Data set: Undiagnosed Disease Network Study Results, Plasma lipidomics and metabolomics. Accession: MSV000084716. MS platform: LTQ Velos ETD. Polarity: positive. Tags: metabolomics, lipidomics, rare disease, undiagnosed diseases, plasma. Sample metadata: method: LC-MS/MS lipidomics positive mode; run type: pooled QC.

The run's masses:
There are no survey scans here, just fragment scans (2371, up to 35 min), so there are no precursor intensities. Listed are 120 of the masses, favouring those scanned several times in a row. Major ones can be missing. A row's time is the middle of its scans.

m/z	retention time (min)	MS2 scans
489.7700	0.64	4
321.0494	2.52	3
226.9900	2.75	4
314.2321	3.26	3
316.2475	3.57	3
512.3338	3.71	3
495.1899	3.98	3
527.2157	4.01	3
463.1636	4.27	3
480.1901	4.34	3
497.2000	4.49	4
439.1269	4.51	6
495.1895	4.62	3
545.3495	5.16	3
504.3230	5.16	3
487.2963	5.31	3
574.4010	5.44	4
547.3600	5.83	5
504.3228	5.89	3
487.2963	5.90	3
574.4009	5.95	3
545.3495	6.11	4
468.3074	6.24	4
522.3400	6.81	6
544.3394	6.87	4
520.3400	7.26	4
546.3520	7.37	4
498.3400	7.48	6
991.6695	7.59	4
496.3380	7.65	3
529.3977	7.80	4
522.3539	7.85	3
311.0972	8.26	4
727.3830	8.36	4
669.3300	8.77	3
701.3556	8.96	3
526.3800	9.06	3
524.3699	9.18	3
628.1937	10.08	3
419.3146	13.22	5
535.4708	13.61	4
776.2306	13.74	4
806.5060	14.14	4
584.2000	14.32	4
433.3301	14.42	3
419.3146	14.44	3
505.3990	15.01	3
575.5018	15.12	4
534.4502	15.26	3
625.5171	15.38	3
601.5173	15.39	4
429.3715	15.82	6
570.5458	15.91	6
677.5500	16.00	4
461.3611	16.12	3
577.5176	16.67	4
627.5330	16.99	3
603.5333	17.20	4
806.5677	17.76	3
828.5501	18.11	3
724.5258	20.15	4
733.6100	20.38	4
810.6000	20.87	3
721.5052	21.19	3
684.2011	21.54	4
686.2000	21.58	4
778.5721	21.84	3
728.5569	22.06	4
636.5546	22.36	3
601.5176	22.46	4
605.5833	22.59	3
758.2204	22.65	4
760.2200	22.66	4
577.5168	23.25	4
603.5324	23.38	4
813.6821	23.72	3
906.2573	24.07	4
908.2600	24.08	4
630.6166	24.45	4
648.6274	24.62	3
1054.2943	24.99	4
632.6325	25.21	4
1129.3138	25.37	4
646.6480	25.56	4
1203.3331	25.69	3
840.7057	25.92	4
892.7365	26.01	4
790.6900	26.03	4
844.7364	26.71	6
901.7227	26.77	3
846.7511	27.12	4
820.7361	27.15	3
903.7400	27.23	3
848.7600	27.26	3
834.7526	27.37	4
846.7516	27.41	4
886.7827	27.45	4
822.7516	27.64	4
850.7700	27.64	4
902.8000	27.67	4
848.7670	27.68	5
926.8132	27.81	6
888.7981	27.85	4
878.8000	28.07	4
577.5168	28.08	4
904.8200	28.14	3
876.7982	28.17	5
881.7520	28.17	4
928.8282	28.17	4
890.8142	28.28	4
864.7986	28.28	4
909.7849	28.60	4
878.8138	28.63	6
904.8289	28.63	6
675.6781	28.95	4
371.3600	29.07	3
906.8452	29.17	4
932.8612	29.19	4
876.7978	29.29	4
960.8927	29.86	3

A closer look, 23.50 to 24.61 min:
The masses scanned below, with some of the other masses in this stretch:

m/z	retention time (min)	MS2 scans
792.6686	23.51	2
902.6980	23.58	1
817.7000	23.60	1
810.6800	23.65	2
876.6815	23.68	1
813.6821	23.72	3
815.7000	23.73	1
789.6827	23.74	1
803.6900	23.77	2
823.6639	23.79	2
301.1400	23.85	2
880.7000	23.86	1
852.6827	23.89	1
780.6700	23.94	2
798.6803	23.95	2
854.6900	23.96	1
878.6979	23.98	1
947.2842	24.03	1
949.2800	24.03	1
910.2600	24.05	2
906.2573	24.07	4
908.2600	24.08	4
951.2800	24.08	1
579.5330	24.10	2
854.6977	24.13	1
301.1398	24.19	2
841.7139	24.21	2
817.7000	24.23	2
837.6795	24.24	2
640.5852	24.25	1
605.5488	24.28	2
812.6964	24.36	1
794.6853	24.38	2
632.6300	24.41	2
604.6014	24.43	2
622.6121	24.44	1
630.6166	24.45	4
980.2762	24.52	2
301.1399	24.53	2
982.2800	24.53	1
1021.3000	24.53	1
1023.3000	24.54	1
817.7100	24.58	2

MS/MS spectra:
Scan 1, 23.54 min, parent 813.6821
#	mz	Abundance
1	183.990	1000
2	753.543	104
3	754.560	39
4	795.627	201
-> Tentative composition C47H94N2O6P+. This scan alone may not settle the call. Much of the strong signal is not assigned to this ion.

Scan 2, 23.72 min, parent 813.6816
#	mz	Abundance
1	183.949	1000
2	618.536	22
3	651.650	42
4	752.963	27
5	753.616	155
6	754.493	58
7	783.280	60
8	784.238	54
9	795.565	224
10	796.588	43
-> Tentative composition C47H94N2O6P+. This scan alone may not settle the call. Much of the strong signal is not assigned to this ion.

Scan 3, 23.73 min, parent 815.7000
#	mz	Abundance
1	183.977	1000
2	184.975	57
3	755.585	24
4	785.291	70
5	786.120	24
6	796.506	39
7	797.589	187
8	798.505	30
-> Composition C47H96N2O6P+; not identified further. This scan alone may not settle the call. Much of the strong signal is not assigned to this ion.

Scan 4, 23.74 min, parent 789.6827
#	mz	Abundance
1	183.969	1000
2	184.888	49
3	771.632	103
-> Tentative composition C45H94N2O6P+. This scan alone may not settle the call. Much of the strong signal is not assigned to this ion.

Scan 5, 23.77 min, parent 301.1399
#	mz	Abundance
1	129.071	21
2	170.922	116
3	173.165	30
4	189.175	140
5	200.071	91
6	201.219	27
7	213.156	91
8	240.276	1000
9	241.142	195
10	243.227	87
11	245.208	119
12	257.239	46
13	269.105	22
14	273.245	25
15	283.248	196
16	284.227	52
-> Composition C16H22NaO4+; not identified further. This ion alone may not settle the call.

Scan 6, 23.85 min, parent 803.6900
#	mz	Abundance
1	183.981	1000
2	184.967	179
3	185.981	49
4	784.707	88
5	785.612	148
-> Tentative composition C46H94N2O6P+. The selected precursor is its M+2 isotope peak.

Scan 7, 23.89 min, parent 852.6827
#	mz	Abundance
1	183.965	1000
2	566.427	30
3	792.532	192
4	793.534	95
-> Likely formula C50H94NO7P ([M+H]+, ion C50H95NO7P+). (p = 0.93). Likely class: Glycerophospholipids. This scan alone may not settle the call.
Assigned peaks: 183.965 = C2H3NO7P+

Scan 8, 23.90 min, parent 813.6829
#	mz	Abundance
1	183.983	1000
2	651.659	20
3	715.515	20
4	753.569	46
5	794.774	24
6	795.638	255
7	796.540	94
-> Tentative composition C47H94N2O6P+. This scan alone may not settle the call. Much of the strong signal is not assigned to this ion.

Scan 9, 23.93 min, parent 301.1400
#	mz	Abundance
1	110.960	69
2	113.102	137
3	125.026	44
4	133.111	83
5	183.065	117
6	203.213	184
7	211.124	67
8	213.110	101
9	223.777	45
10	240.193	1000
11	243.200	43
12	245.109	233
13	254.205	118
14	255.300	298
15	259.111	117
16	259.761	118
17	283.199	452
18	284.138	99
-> Composition C16H22NaO4+; not identified further. This ion alone may not settle the call.

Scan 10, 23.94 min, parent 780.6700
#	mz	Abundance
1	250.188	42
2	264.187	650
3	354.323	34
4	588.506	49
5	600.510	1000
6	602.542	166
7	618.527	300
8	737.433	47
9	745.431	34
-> Composition C47H90NO7+; not identified further. This scan alone may not settle the call.

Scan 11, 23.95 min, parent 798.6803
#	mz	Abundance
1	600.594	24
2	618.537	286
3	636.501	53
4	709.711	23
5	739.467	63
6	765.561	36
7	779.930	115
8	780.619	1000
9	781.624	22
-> Composition C47H92NO8+; not identified further. This scan alone may not settle the call.

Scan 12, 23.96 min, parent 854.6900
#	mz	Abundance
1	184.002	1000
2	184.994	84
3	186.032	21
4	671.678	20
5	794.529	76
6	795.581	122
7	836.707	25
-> Tentative composition C50H95NO7P+. The selected precursor is its M+2 isotope peak. (p = 0.50)

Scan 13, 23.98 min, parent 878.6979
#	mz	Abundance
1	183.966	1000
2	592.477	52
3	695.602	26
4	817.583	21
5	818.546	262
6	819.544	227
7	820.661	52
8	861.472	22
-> Tentative composition C52H97NO7P+. This scan alone may not settle the call. Much of the strong signal is not assigned to this ion.

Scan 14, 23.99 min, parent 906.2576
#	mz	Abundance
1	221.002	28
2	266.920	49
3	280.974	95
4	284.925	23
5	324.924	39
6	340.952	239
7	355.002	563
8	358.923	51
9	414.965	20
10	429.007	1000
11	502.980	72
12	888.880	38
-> Reads as siloxane background ion. This scan alone may not settle the call. (p = 0.93)

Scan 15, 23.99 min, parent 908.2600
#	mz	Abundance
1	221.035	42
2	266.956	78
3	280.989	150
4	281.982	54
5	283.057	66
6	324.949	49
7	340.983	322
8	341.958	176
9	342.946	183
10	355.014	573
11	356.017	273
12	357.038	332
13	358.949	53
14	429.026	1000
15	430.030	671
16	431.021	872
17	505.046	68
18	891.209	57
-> Reads as siloxane background ion. This scan alone may not settle the call. (p = 0.93)

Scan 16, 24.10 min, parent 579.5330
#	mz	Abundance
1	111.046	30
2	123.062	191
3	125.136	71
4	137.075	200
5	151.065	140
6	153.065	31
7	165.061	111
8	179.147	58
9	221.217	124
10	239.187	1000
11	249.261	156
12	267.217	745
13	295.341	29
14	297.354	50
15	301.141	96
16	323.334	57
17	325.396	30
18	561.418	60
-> Composition C37H71O4+; not identified further. This scan alone may not settle the call.

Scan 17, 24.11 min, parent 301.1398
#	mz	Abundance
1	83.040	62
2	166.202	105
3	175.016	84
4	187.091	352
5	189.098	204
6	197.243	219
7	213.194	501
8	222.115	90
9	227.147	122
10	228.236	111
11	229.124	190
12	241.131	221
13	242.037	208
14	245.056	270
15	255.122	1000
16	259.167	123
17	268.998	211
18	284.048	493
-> Composition C16H22NaO4+; not identified further. This ion alone may not settle the call.

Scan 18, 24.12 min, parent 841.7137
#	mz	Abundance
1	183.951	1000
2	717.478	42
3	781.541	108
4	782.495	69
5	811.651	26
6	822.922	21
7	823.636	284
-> Tentative composition C49H98N2O6P+. This scan alone may not settle the call. Much of the strong signal is not assigned to this ion.

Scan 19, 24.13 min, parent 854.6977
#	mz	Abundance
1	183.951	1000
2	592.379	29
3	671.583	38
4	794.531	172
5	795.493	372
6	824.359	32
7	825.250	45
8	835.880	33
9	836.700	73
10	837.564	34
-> Tentative composition C50H97NO7P+. This scan alone may not settle the call. Much of the strong signal is not assigned to this ion.

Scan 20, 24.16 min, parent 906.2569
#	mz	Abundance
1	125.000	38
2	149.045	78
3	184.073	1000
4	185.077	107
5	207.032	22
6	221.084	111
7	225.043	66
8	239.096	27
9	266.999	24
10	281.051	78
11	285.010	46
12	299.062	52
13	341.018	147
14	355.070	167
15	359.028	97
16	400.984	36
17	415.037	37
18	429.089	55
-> Reads as siloxane background ion. (p = 0.95)

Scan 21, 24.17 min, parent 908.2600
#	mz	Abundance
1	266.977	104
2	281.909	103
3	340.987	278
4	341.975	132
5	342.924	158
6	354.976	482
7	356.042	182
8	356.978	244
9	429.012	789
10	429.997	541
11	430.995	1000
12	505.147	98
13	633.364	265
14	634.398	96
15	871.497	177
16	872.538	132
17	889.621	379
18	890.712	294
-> Reads as siloxane background ion. This scan alone may not settle the call. (p = 0.93)

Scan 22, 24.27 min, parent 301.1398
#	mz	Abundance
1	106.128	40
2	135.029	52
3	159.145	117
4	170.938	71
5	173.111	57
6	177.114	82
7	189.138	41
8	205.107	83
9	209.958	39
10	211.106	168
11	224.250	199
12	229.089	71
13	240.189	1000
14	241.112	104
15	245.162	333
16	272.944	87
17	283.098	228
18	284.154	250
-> Composition C16H22NaO4+; not identified further. This ion alone may not settle the call.

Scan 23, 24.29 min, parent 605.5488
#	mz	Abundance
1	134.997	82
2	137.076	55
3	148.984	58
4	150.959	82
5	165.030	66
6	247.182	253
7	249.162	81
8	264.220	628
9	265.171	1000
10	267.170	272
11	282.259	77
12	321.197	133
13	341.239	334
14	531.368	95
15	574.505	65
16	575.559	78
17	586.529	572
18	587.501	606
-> Composition C39H73O4+; not identified further. This scan alone may not settle the call. Much of the strong signal is not assigned to this ion.

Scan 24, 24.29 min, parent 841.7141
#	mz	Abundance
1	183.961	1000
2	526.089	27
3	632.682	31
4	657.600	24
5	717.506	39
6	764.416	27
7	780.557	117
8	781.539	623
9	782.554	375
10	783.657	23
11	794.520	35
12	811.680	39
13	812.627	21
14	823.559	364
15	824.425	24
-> Tentative composition C49H98N2O6P+. This scan alone may not settle the call. Much of the strong signal is not assigned to this ion.

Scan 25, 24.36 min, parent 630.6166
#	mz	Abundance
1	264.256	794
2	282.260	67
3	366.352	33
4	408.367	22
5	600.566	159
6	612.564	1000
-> Composition C42H80NO2+; not identified further. This scan alone may not settle the call. Much of the strong signal is not assigned to this ion.

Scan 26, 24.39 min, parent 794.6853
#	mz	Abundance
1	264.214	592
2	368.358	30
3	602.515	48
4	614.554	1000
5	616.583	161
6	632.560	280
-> Composition C48H92NO7+; not identified further. This scan alone may not settle the call.

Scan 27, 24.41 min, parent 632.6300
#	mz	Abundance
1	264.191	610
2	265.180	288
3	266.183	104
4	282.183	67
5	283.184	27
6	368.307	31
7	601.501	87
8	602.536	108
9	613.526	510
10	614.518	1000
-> Composition C42H82NO2+; not identified further. This scan alone may not settle the call. Much of the strong signal is not assigned to this ion.

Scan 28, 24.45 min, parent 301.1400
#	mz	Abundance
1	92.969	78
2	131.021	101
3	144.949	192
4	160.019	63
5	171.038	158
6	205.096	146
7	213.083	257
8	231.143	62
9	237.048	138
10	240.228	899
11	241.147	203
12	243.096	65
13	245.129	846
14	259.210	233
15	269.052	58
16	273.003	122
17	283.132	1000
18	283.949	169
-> Tentative composition C16H22NaO4+.

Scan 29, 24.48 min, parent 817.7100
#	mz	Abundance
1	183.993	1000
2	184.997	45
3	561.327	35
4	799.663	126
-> Tentative composition C47H98N2O6P+. This scan alone may not settle the call.

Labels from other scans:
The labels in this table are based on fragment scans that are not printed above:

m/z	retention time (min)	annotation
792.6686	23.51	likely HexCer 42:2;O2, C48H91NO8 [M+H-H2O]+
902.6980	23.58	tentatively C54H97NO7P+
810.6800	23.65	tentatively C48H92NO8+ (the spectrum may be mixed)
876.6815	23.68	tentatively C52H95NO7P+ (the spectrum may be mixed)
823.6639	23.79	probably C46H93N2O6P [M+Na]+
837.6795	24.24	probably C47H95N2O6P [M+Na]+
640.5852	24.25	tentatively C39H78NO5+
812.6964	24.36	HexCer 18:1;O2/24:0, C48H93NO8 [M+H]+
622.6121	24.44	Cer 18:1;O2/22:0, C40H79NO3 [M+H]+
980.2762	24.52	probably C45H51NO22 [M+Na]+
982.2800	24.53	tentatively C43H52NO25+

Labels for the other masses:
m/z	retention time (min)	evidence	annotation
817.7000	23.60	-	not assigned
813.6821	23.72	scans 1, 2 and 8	tentatively C47H94N2O6P+ (the spectrum may be mixed)
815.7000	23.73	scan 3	probably C47H96N2O6P+ (the spectrum may be mixed)
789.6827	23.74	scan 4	tentatively C45H94N2O6P+ (the spectrum may be mixed)
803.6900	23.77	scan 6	perhaps an isotope peak of C46H94N2O6P+
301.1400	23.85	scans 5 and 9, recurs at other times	probably C16H22NaO4+ (perhaps background, or a peak's tail)
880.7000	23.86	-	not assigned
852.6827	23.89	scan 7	probably C50H94NO7P [M+H]+
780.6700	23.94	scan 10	probably C47H90NO7+
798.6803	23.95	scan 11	probably C47H92NO8+
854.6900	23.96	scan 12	perhaps an isotope peak of C50H95NO7P+
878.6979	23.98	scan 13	tentatively C52H97NO7P+ (the spectrum may be mixed)
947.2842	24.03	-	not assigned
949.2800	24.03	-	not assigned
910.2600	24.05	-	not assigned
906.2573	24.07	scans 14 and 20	probably a siloxane background ion
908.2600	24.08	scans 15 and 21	probably a siloxane background ion
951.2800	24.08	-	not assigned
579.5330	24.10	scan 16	probably C37H71O4+
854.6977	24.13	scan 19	tentatively C50H97NO7P+ (the spectrum may be mixed)
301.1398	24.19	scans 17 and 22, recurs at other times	probably C16H22NaO4+ (perhaps background, or a peak's tail)
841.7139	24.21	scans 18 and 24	tentatively C49H98N2O6P+ (the spectrum may be mixed)
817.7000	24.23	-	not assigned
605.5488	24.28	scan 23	probably C39H73O4+ (the spectrum may be mixed)
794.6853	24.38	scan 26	probably C48H92NO7+
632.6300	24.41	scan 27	probably C42H82NO2+ (the spectrum may be mixed)
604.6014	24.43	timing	probably [M+H-H2O]+ of the molecule that gives 622.6121 (Cer 18:1;O2/22:0)
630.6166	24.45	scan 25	probably C42H80NO2+ (the spectrum may be mixed)
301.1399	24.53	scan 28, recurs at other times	tentatively C16H22NaO4+ (perhaps background, or a peak's tail)
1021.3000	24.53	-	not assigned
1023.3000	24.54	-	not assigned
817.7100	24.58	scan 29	tentatively C47H98N2O6P+

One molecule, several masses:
- At 24.44 min, 2 masses probably come from one molecule, Cer 18:1;O2/22:0 (C40H79NO3): 622.6121 [M+H]+ and 604.6014 [M+H-H2O]+.